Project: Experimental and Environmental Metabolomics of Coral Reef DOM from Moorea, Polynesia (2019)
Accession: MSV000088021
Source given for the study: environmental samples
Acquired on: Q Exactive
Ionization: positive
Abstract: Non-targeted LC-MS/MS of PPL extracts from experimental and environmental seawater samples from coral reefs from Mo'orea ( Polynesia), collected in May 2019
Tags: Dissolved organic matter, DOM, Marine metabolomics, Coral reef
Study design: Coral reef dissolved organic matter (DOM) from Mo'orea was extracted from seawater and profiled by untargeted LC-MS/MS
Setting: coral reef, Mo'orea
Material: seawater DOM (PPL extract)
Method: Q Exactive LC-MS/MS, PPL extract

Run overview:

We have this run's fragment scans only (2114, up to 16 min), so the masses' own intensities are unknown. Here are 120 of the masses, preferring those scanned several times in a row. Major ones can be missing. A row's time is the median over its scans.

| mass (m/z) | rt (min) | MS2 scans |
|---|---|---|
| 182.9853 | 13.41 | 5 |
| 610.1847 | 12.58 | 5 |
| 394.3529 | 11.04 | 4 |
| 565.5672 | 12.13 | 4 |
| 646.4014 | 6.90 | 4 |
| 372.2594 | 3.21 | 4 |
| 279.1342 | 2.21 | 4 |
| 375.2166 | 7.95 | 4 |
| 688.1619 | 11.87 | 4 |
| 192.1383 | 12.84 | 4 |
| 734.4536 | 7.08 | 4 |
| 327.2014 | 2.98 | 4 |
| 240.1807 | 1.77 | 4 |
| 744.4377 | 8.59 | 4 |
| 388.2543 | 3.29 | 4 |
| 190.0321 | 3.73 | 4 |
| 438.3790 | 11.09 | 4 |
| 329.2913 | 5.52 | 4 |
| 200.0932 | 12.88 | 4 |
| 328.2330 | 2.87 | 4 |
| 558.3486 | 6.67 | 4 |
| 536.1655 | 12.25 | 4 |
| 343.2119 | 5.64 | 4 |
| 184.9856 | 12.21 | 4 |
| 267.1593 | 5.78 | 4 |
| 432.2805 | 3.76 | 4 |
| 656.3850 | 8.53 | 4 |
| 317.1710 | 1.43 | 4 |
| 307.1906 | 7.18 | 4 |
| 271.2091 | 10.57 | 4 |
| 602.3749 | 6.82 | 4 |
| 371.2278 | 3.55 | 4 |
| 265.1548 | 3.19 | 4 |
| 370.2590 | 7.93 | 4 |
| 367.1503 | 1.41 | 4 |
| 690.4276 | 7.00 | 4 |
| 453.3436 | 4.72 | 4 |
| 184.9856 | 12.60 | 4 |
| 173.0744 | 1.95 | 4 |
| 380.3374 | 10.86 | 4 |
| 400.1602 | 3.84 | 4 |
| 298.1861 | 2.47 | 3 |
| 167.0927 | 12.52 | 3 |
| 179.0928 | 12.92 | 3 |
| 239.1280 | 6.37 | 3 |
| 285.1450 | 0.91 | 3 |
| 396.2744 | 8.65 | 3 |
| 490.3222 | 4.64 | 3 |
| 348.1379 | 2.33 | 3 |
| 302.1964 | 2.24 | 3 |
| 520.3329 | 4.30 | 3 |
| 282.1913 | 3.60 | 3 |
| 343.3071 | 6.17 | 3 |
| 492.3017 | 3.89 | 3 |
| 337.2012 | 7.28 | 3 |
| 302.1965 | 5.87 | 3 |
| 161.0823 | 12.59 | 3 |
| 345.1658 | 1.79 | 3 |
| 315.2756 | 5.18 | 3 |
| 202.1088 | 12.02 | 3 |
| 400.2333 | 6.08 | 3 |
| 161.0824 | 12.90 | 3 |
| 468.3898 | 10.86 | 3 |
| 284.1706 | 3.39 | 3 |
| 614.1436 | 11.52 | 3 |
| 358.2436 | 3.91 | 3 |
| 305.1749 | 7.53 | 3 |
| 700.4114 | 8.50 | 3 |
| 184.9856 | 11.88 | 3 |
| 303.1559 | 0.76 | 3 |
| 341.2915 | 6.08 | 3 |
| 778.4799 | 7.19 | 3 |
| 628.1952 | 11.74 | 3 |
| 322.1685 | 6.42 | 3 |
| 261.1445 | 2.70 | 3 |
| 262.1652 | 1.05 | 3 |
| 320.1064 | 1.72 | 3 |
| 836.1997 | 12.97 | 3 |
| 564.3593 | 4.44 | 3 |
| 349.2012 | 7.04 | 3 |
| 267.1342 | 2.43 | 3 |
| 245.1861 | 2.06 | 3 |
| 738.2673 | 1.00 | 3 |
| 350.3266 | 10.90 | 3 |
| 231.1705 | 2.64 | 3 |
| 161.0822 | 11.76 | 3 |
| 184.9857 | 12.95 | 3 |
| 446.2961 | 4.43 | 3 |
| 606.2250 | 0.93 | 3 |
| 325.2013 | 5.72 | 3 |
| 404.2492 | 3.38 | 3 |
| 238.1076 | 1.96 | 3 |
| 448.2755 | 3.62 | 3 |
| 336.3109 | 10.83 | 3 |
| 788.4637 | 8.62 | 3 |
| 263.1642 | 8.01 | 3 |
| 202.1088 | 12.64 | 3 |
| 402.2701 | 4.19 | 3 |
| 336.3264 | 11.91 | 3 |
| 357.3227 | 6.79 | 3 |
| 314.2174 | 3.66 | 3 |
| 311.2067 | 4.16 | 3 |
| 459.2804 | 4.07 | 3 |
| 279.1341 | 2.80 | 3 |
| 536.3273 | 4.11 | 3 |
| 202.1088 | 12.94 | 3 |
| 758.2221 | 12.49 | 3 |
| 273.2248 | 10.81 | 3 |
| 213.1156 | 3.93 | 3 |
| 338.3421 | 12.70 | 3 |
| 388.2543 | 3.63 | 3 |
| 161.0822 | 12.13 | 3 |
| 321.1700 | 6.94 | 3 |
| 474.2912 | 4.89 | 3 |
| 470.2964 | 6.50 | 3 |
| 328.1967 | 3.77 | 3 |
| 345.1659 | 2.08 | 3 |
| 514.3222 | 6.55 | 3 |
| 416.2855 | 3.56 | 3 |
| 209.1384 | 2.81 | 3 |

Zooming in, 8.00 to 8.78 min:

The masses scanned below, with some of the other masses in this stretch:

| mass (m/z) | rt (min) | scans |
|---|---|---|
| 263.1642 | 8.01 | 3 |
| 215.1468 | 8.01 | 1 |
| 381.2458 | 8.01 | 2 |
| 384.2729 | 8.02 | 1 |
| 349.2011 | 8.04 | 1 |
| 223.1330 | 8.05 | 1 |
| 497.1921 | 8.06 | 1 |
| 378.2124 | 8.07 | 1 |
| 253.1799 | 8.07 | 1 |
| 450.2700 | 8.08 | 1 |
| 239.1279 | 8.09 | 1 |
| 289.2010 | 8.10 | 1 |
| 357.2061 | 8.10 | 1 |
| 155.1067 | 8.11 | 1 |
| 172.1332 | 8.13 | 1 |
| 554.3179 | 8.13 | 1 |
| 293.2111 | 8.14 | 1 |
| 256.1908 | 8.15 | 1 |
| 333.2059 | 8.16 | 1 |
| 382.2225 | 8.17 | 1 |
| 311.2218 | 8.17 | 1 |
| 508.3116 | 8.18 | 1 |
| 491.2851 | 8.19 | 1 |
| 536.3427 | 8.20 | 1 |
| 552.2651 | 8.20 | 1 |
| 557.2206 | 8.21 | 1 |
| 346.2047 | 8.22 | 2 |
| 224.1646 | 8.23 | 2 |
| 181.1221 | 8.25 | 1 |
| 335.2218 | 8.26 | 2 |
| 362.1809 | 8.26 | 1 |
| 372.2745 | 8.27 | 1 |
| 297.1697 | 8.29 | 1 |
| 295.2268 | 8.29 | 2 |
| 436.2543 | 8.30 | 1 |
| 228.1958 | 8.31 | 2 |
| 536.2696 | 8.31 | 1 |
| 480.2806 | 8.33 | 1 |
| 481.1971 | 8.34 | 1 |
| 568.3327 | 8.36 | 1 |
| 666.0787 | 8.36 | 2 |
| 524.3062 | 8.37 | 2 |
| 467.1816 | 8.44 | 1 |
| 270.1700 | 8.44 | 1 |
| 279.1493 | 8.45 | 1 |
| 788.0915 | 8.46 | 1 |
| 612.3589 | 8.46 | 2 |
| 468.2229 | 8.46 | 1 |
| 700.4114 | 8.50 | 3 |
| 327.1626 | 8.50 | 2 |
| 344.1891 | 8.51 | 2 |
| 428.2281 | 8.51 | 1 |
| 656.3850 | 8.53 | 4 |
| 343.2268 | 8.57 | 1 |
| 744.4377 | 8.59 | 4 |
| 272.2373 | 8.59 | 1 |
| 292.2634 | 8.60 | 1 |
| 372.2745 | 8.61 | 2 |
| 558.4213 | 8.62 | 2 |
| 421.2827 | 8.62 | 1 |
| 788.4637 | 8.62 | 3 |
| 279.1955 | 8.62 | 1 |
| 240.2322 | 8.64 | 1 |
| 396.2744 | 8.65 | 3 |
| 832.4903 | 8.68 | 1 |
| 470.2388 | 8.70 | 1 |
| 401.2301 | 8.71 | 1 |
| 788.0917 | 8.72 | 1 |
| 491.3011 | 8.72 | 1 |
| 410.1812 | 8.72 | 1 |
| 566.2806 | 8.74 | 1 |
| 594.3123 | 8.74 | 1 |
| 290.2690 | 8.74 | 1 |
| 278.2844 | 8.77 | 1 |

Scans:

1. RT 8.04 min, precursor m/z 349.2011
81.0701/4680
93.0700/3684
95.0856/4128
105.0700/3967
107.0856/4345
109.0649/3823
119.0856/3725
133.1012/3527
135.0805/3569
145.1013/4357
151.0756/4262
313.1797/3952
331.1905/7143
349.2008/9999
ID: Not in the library, but it fragments like 4-Androsten-11beta-ol-3,17-dione (CC12CC(O)C3C(CCC4=CC(=O)CCC43C)C1CCC2=O) offset by +46.0055 = +CH2O2. So [M+H]+ of C20H28O5. The formula is firmer than the structure.
Annotated peaks: 81.0701 C6H9+; 93.0700 C7H9+; 95.0856 C7H11+; 105.0700 C8H9+; 107.0856 C8H11+; 109.0649 C7H9O+; 119.0856 C9H11+; 133.1012 C10H13+; 135.0805 C9H11O+; 145.1013 C11H13+; 151.0756 C9H11O2+; 349.2008 C20H29O5+ precursor

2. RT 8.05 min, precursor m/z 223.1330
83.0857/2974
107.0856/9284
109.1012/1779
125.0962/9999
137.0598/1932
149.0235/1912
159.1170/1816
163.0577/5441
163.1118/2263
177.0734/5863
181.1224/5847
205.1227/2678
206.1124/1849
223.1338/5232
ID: Composition C13H19O3+; not identified further. Confidence 1.00.
Annotated peaks: 83.0857 C6H11+; 107.0856 C8H11+; 109.1012 C8H13+; 125.0962 C8H13O+; 137.0598 C8H9O2+; 159.1170 C12H15+; 163.1118 C11H15O+; 181.1224 C11H17O2+; 205.1227 C13H17O2+; 223.1338 C13H19O3+ precursor

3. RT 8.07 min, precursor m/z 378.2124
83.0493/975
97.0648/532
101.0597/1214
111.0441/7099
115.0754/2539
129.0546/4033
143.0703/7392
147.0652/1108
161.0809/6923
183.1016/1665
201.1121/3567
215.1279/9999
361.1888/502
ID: C17H32NO8+; most likely C17H28O8 as [M+NH4]+. No structure assigned. Confidence 1.00. Likely class: Carboxylic acids and derivatives.
Structure candidates for C17H28O8 [M+NH4]+, most likely first: COC(=O)CCCCC(=O)OCCCCOC(=O)CCCCC(=O)O (in silico) (7%); O=C(O)CCCCCC(=O)OCCCCOC(=O)CCCCC(=O)O (in silico) (4%); none of these (89%)
Annotated peaks: 83.0493 C5H7O+; 97.0648 C6H9O+; 101.0597 C5H9O2+; 111.0441 C6H7O2+; 115.0754 C6H11O2+; 129.0546 C6H9O3+; 143.0703 C7H11O3+; 147.0652 C6H11O4+; 161.0809 C7H13O4+; 183.1016 C10H15O3+; 201.1121 C10H17O4+; 215.1279 C11H19O4+

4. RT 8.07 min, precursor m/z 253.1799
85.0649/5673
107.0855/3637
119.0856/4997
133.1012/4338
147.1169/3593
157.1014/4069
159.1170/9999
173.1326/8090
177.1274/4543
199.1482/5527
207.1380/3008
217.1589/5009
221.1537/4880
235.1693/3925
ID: Composition C15H25O3+; not identified further. Confidence 1.00.
Annotated peaks: 85.0649 C5H9O+; 107.0855 C8H11+; 119.0856 C9H11+; 133.1012 C10H13+; 147.1169 C11H15+; 157.1014 C12H13+; 159.1170 C12H15+; 173.1326 C13H17+; 177.1274 C12H17O+; 199.1482 C15H19+; 207.1380 C13H19O2+; 217.1589 C15H21O+; 221.1537 C14H21O2+; 235.1693 C15H23O2+

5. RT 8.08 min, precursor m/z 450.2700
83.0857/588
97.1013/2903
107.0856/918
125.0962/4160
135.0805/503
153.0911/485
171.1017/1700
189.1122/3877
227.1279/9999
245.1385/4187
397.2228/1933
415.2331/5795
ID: Tentative composition C21H40NO9+.
Annotated peaks: 83.0857 C6H11+; 97.1013 C7H13+; 107.0856 C8H11+; 125.0962 C8H13O+; 135.0805 C9H11O+; 153.0911 C9H13O2+; 171.1017 C9H15O3+; 189.1122 C9H17O4+; 227.1279 C12H19O4+; 245.1385 C12H21O5+; 397.2228 C21H33O7+; 415.2331 C21H35O8+

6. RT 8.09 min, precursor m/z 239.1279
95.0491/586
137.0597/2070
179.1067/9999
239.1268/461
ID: C13H19O4+; most likely C13H18O4 as [M+H]+. No structure assigned. Confidence 0.92.
Annotated peaks: 95.0491 C6H7O+; 137.0597 C8H9O2+; 179.1067 C11H15O2+; 239.1268 C13H19O4+ precursor

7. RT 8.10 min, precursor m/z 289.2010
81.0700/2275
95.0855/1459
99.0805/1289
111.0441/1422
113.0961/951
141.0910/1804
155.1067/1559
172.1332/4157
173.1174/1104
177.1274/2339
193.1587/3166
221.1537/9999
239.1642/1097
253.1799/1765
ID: C15H29O5+; most likely C15H28O5 as [M+H]+. No structure assigned. Confidence 0.98.
Annotated peaks: 81.0700 C6H9+; 95.0855 C7H11+; 99.0805 C6H11O+; 111.0441 C6H7O2+; 113.0961 C7H13O+; 141.0910 C8H13O2+; 155.1067 C9H15O2+; 173.1174 C9H17O3+; 177.1274 C12H17O+; 193.1587 C13H21O+; 221.1537 C14H21O2+; 239.1642 C14H23O3+; 253.1799 C15H25O3+

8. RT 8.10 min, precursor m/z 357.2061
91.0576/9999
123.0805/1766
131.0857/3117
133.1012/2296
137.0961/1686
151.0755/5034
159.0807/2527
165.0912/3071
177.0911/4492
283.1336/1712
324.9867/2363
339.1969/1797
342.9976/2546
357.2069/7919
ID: Composition C22H29O4+; not identified further. Confidence 1.00.
Annotated peaks: 123.0805 C8H11O+; 131.0857 C10H11+; 133.1012 C10H13+; 137.0961 C9H13O+; 151.0755 C9H11O2+; 159.0807 C11H11O+; 165.0912 C10H13O2+; 177.0911 C11H13O2+; 283.1336 C18H19O3+; 357.2069 C22H29O4+ precursor

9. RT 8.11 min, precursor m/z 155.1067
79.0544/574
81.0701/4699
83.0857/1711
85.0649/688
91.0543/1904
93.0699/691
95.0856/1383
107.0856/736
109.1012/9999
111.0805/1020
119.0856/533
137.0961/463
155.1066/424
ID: Composition C9H15O2+; not identified further. Confidence 1.00.
Annotated peaks: 79.0544 C6H7+; 81.0701 C6H9+; 83.0857 C6H11+; 85.0649 C5H9O+; 91.0543 C7H7+; 93.0699 C7H9+; 95.0856 C7H11+; 107.0856 C8H11+; 109.1012 C8H13+; 111.0805 C7H11O+; 119.0856 C9H11+; 137.0961 C9H13O+; 155.1066 C9H15O2+ precursor

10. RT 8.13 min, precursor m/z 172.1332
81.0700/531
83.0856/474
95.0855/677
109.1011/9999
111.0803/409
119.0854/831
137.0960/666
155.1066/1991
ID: Composition C9H18NO2+; not identified further. Confidence 1.00.
Annotated peaks: 81.0700 C6H9+; 83.0856 C6H11+; 95.0855 C7H11+; 109.1011 C8H13+; 111.0803 C7H11O+; 119.0854 C9H11+; 137.0960 C9H13O+; 155.1066 C9H15O2+

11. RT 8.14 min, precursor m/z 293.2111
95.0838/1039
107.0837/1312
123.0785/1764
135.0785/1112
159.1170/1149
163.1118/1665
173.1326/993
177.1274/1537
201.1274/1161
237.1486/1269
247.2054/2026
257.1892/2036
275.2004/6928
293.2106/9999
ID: Composition C18H29O3+; not identified further. Confidence 1.00.
Annotated peaks: 159.1170 C12H15+; 163.1118 C11H15O+; 173.1326 C13H17+; 177.1274 C12H17O+; 237.1486 C14H21O3+; 247.2054 C17H27O+; 257.1892 C18H25O+; 275.2004 C18H27O2+; 293.2106 C18H29O3+ precursor

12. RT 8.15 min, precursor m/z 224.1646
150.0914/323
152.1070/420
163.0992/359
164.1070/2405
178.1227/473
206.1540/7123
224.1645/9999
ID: Composition C13H22NO2+; not identified further. Confidence 1.00.
Annotated peaks: 150.0914 C9H12NO+; 152.1070 C9H14NO+; 164.1070 C10H14NO+; 178.1227 C11H16NO+; 206.1540 C13H20NO+; 224.1645 C13H22NO2+ precursor

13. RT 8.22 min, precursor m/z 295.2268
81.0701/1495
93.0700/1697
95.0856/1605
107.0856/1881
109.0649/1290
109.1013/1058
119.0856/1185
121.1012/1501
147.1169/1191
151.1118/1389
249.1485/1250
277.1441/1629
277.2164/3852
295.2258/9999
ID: Composition C18H31O3+; not identified further. Confidence 1.00.
Annotated peaks: 81.0701 C6H9+; 93.0700 C7H9+; 95.0856 C7H11+; 107.0856 C8H11+; 109.0649 C7H9O+; 109.1013 C8H13+; 119.0856 C9H11+; 121.1012 C9H13+; 147.1169 C11H15+; 151.1118 C10H15O+; 277.2164 C18H29O2+; 295.2258 C18H31O3+ precursor

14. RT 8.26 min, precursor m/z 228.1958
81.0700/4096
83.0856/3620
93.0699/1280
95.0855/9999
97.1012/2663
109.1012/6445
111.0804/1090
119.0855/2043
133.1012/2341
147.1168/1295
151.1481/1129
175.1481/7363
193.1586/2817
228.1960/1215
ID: Composition C13H26NO2+; not identified further. Confidence 1.00. Likely class: Fatty Acyls.
Annotated peaks: 81.0700 C6H9+; 83.0856 C6H11+; 93.0699 C7H9+; 95.0855 C7H11+; 97.1012 C7H13+; 109.1012 C8H13+; 111.0804 C7H11O+; 119.0855 C9H11+; 133.1012 C10H13+; 147.1168 C11H15+; 151.1481 C11H19+; 175.1481 C13H19+; 193.1586 C13H21O+; 228.1960 C13H26NO2+ precursor

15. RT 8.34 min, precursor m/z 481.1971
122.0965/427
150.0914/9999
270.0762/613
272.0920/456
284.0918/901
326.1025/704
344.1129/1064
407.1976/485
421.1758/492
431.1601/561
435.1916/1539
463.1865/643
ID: C26H29N2O7+; most likely C26H28N2O7 as [M+H]+. No structure assigned. Confidence 0.88.
Annotated peaks: 122.0965 C8H12N+; 150.0914 C9H12NO+; 270.0762 C15H12NO4+; 272.0920 C15H14NO4+; 284.0918 C16H14NO4+; 326.1025 C18H16NO5+; 344.1129 C18H18NO6+; 407.1976 C24H27N2O4+; 421.1758 C24H25N2O5+; 431.1601 C25H23N2O5+; 435.1916 C25H27N2O5+; 463.1865 C26H27N2O6+

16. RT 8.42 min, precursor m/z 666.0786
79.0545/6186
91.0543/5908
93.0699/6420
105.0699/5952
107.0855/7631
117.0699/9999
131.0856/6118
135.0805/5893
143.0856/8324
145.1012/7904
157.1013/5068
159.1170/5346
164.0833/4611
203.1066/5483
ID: Tentative formulas, best first: C23H24NO22+, score 0.73. Under C23H24NO22+: assigned product ions: 203.1066 C13H15O2+, 159.1170 C12H15+, 157.1013 C12H13+, 145.1012 C11H13+, 143.0856 C11H11+, 135.0805 C9H11O+, 131.0856 C10H11+, 117.0699 C9H9+, 107.0855 C8H11+, 105.0699 C8H9+, 93.0699 C7H9+, 91.0543 C7H7+, 79.0545 C6H7+.

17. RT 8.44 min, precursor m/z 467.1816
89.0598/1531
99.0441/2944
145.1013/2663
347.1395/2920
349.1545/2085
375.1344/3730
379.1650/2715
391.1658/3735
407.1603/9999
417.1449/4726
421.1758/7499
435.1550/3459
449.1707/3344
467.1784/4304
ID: C25H27N2O7+; most likely C25H26N2O7 as [M+H]+. No structure assigned. Confidence 0.75.
Annotated peaks: 99.0441 C5H7O2+; 145.1013 C11H13+; 347.1395 C21H19N2O3+; 349.1545 C21H21N2O3+; 375.1344 C22H19N2O4+; 379.1650 C22H23N2O4+; 391.1658 C23H23N2O4+; 407.1603 C23H23N2O5+; 417.1449 C24H21N2O5+; 421.1758 C24H25N2O5+; 435.1550 C24H23N2O6+; 449.1707 C25H25N2O6+; 467.1784 C25H27N2O7+ precursor

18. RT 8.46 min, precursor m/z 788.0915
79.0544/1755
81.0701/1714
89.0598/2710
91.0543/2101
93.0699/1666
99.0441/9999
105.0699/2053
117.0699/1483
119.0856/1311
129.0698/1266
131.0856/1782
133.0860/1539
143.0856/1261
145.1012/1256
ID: Low-mass fragments fit 145.1012 C11H13+, 143.0856 C11H11+, 133.0860 C6H13O3+, 131.0856 C10H11+, 129.0698 C10H9+, 119.0856 C9H11+, 117.0699 C9H9+, 105.0699 C8H9+, 99.0441 C5H7O2+, 93.0699 C7H9+, 91.0543 C7H7+, 89.0598 C4H9O2+, 81.0701 C6H9+, 79.0544 C6H7+. Often a marker: 133.0860 (polyethylene glycol unit), 91.0543 (benzyl or tropylium), 89.0598 (polyethylene glycol unit); isomers are possible.

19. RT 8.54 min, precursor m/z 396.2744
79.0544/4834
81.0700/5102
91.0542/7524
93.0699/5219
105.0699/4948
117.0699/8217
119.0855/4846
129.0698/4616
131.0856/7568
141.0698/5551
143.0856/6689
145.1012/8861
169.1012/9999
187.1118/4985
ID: Composition C22H38NO5+; not identified further. Confidence 1.00.
Annotated peaks: 79.0544 C6H7+; 81.0700 C6H9+; 91.0542 C7H7+; 93.0699 C7H9+; 105.0699 C8H9+; 117.0699 C9H9+; 119.0855 C9H11+; 129.0698 C10H9+; 131.0856 C10H11+; 141.0698 C11H9+; 143.0856 C11H11+; 145.1012 C11H13+; 169.1012 C13H13+; 187.1118 C13H15O+

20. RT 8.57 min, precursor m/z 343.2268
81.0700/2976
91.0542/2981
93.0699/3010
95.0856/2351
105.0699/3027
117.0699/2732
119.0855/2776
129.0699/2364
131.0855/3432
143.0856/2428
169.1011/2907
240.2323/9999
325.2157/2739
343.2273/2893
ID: Composition C22H31O3+; not identified further. Confidence 1.00.
Structure candidates for C22H32O4 [M+H-H2O]+, most likely first: Iloprost, CC#CCC(C)C(O)C=CC1C(O)CC2CC(=CCCCC(=O)O)CC21 (15%); none of these (85%)
Annotated peaks: 81.0700 C6H9+; 91.0542 C7H7+; 93.0699 C7H9+; 95.0856 C7H11+; 105.0699 C8H9+; 117.0699 C9H9+; 119.0855 C9H11+; 129.0699 C10H9+; 131.0855 C10H11+; 143.0856 C11H11+; 169.1011 C13H13+; 325.2157 C22H29O2+; 343.2273 C22H31O3+ precursor

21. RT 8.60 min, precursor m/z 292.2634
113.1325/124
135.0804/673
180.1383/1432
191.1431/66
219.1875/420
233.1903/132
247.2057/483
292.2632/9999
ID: C19H34NO+; most likely C19H33NO as [M+H]+. No structure assigned. Confidence 0.97. Likely class: Benzene and substituted derivatives.
Annotated peaks: 113.1325 C8H17+; 135.0804 C9H11O+; 180.1383 C11H18NO+; 191.1431 C13H19O+; 233.1903 C16H25O+; 247.2057 C17H27O+; 292.2632 C19H34NO+ precursor

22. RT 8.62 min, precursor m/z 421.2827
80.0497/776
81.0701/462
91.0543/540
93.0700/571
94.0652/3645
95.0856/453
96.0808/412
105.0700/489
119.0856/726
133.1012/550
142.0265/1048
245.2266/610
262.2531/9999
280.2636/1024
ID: C20H42N2O5P+; most likely C20H41N2O5P as [M+H]+. No structure assigned. Confidence 0.98. Likely class: Organic phosphoric acids and derivatives.
Structure candidates for C20H41N2O5P [M+H]+, most likely first: CCCCCCCCCC=CCCC=CC(O)C(N)COP(=O)(O)OCCN (in silico) (16%); none of these (84%)
Annotated peaks: 80.0497 C5H6N+; 81.0701 C6H9+; 91.0543 C7H7+; 93.0700 C7H9+; 94.0652 C6H8N+; 95.0856 C7H11+; 96.0808 C6H10N+; 105.0700 C8H9+; 119.0856 C9H11+; 133.1012 C10H13+; 142.0265 C2H9NO4P+; 245.2266 C18H29+; 262.2531 C18H32N+; 280.2636 C18H34NO+

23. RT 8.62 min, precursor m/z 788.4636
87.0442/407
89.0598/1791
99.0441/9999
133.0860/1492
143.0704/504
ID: C36H70NO17+; most likely C36H66O17 as [M+NH4]+. No structure assigned. Confidence 0.95.
Annotated peaks: 87.0442 C4H7O2+; 89.0598 C4H9O2+; 99.0441 C5H7O2+; 133.0860 C6H13O3+; 143.0704 C7H11O3+

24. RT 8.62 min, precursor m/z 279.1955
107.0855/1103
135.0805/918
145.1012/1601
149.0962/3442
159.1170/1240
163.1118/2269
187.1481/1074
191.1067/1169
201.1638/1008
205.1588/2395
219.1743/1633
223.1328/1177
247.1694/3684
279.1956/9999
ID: Composition C17H27O3+; not identified further. Confidence 1.00.
Annotated peaks: 107.0855 C8H11+; 135.0805 C9H11O+; 145.1012 C11H13+; 149.0962 C10H13O+; 159.1170 C12H15+; 163.1118 C11H15O+; 187.1481 C14H19+; 191.1067 C12H15O2+; 201.1638 C15H21+; 205.1588 C14H21O+; 219.1743 C15H23O+; 223.1328 C13H19O3+; 247.1694 C16H23O2+; 279.1956 C17H27O3+ precursor

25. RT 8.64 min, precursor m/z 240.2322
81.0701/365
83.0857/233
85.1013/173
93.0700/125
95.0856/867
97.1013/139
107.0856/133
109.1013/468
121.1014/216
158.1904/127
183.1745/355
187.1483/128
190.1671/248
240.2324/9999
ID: Composition C15H30NO+; not identified further. Confidence 1.00.
Annotated peaks: 81.0701 C6H9+; 83.0857 C6H11+; 85.1013 C6H13+; 93.0700 C7H9+; 95.0856 C7H11+; 97.1013 C7H13+; 107.0856 C8H11+; 109.1013 C8H13+; 121.1014 C9H13+; 158.1904 C10H24N+; 183.1745 C12H23O+; 240.2324 C15H30NO+ precursor

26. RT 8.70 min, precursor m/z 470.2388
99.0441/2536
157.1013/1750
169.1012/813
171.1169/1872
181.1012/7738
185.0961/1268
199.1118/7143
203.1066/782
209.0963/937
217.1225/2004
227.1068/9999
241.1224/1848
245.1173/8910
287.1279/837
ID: Composition C23H36NO9+; not identified further. Confidence 1.00. Likely class: Prenol lipids.
Annotated peaks: 99.0441 C5H7O2+; 157.1013 C12H13+; 169.1012 C13H13+; 171.1169 C13H15+; 181.1012 C14H13+; 185.0961 C13H13O+; 199.1118 C14H15O+; 203.1066 C13H15O2+; 209.0963 C15H13O+; 217.1225 C14H17O2+; 227.1068 C15H15O2+; 241.1224 C16H17O2+; 245.1173 C15H17O3+

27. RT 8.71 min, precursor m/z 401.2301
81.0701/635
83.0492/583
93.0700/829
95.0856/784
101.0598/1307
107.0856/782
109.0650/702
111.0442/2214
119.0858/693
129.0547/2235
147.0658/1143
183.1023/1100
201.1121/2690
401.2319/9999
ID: Low-mass fragments fit 129.0547 C6H9O3+, 119.0858 C9H11+, 111.0442 C6H7O2+, 109.0650 C7H9O+, 107.0856 C8H11+, 101.0598 C5H9O2+, 95.0856 C7H11+, 93.0700 C7H9+, 83.0492 C5H7O+, 81.0701 C6H9+. Tentative formulas, best first: C17H38O8P+, score 0.16.

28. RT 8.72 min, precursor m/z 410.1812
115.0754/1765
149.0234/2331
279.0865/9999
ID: Tentative composition C20H28NO8+. Confidence 0.83.
Annotated peaks: 115.0754 C6H11O2+; 149.0234 C8H5O3+; 279.0865 C14H15O6+

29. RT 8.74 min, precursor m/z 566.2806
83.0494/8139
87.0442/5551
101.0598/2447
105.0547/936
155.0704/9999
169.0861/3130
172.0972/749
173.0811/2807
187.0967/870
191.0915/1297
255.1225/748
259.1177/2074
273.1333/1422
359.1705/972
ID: C25H44NO13+; most likely C25H40O13 as [M+NH4]+. No structure assigned. Confidence 0.99. Likely class: Carboxylic acids and derivatives.
Annotated peaks: 83.0494 C5H7O+; 87.0442 C4H7O2+; 101.0598 C5H9O2+; 105.0547 C4H9O3+; 155.0704 C8H11O3+; 169.0861 C9H13O3+; 172.0972 C8H14NO3+; 173.0811 C8H13O4+; 187.0967 C9H15O4+; 191.0915 C8H15O5+; 255.1225 C13H19O5+; 259.1177 C12H19O6+; 273.1333 C13H21O6+; 359.1705 C17H27O8+

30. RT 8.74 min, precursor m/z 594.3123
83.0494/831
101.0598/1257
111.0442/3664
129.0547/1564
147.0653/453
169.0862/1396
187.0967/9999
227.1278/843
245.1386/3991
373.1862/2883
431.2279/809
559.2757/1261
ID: C27H48NO13+; most likely C27H44O13 as [M+NH4]+. No structure assigned. Confidence 0.98. Likely class: Carboxylic acids and derivatives.
Annotated peaks: 83.0494 C5H7O+; 101.0598 C5H9O2+; 111.0442 C6H7O2+; 129.0547 C6H9O3+; 147.0653 C6H11O4+; 169.0862 C9H13O3+; 187.0967 C9H15O4+; 227.1278 C12H19O4+; 245.1386 C12H21O5+; 373.1862 C18H29O8+; 431.2279 C21H35O9+; 559.2757 C27H43O12+

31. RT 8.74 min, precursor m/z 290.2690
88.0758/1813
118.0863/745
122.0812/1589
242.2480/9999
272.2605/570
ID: Composition C16H36NO3+; not identified further. Confidence 0.99. Likely class: Organonitrogen compounds.
Annotated peaks: 88.0758 C4H10NO+; 118.0863 C5H12NO2+; 122.0812 C4H12NO3+; 242.2480 C15H32NO+

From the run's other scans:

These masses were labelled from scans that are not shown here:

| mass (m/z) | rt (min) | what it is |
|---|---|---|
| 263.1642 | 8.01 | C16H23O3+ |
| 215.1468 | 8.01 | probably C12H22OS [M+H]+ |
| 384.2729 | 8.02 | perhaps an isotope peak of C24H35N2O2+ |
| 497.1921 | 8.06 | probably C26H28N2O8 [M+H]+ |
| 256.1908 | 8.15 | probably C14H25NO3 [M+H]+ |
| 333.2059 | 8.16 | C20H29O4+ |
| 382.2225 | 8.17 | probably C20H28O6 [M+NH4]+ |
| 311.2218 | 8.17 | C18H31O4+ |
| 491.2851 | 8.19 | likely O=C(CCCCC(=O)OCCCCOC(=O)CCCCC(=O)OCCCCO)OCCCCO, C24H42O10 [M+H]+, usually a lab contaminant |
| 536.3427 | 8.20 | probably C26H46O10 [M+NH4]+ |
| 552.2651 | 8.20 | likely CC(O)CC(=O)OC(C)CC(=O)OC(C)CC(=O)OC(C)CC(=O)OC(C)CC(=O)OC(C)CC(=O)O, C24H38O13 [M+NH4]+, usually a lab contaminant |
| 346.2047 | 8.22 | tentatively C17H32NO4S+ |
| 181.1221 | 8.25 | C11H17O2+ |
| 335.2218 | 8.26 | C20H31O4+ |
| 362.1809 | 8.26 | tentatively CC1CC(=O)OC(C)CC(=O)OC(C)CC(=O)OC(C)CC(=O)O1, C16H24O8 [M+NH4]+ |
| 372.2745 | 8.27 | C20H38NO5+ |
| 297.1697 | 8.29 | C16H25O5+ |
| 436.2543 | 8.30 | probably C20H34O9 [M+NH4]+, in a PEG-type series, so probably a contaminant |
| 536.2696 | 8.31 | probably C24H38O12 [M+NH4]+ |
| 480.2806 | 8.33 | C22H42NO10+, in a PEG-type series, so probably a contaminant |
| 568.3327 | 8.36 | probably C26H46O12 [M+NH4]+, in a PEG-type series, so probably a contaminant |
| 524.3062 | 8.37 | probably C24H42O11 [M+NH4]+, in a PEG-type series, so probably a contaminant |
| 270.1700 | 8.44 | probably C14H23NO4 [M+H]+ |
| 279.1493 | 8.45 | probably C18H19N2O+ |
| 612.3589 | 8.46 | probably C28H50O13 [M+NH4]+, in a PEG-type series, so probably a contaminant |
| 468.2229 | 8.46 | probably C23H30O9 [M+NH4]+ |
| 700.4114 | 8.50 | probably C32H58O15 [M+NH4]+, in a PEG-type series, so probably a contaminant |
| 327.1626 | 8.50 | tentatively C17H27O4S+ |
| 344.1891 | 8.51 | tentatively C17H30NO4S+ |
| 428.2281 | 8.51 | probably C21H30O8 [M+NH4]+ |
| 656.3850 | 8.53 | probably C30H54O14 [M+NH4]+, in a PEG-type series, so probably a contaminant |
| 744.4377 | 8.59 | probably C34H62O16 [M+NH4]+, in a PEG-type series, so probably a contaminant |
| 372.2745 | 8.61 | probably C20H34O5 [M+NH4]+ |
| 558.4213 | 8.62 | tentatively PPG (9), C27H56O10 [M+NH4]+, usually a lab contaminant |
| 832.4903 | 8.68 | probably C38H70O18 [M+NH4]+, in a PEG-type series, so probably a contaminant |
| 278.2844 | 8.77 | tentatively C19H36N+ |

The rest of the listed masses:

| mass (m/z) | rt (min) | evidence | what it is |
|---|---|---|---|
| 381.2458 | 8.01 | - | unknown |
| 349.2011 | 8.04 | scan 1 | probably C20H28O5 [M+H]+ |
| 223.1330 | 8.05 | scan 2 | C13H19O3+ |
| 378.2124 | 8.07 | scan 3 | probably C17H28O8 [M+NH4]+ |
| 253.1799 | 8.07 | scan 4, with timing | probably [M+H-2H2O]+ of the molecule that gives 289.2010 (C15H28O5) |
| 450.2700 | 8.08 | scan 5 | tentatively C21H40NO9+ |
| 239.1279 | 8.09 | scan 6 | probably C13H18O4 [M+H]+ |
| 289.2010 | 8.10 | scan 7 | probably C15H28O5 [M+H]+ |
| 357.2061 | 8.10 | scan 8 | C22H29O4+ |
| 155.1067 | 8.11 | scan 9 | C9H15O2+ |
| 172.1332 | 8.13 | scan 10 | C9H18NO2+ |
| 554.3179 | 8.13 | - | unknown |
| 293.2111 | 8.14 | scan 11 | C18H29O3+ |
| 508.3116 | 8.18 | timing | probably [M+NH4]+ of the molecule that gives 491.2851 (C24H42O10), usually a lab contaminant |
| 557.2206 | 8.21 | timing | probably [M+Na]+ of the molecule that gives 552.2651 (C24H38O13), usually a lab contaminant |
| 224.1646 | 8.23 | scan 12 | C13H22NO2+ |
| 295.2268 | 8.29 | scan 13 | C18H31O3+ |
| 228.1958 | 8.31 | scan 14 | C13H26NO2+ |
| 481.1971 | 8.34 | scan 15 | probably C26H28N2O7 [M+H]+ |
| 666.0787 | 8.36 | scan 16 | unknown |
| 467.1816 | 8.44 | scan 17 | probably C25H26N2O7 [M+H]+ |
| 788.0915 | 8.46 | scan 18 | unknown |
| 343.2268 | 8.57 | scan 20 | C22H31O3+ |
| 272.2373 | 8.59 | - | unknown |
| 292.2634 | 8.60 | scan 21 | probably C19H33NO [M+H]+ |
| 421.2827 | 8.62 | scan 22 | probably C20H41N2O5P [M+H]+ |
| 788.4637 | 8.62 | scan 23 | probably C36H66O17 [M+NH4]+, in a PEG-type series, so probably a contaminant |
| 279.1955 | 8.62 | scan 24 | C17H27O3+ |
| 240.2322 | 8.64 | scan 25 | C15H30NO+ |
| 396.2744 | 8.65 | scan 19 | C22H38NO5+ |
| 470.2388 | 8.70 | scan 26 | C23H36NO9+ |
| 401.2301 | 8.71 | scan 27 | unknown |
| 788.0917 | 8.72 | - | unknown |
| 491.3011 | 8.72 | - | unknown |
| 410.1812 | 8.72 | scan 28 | tentatively C20H28NO8+ |
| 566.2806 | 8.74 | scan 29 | probably C25H40O13 [M+NH4]+ |
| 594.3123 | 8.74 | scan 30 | probably C27H44O13 [M+NH4]+ |
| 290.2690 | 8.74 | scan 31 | C16H36NO3+ |

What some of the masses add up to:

- At 8.10 min, 2 masses probably come from one molecule, C15H28O5: 289.2010 [M+H]+ and 253.1799 [M+H-2H2O]+.
- At 8.19 min, 2 masses probably come from one molecule, likely O=C(CCCCC(=O)OCCCCOC(=O)CCCCC(=O)OCCCCO)OCCCCO (C24H42O10), usually a lab contaminant: 491.2851 [M+H]+ and 508.3116 [M+NH4]+.
- At 8.20 min, 2 masses probably come from one molecule, likely CC(O)CC(=O)OC(C)CC(=O)OC(C)CC(=O)OC(C)CC(=O)OC(C)CC(=O)OC(C)CC(=O)O (C24H38O13), usually a lab contaminant: 552.2651 [M+NH4]+ and 557.2206 [M+Na]+.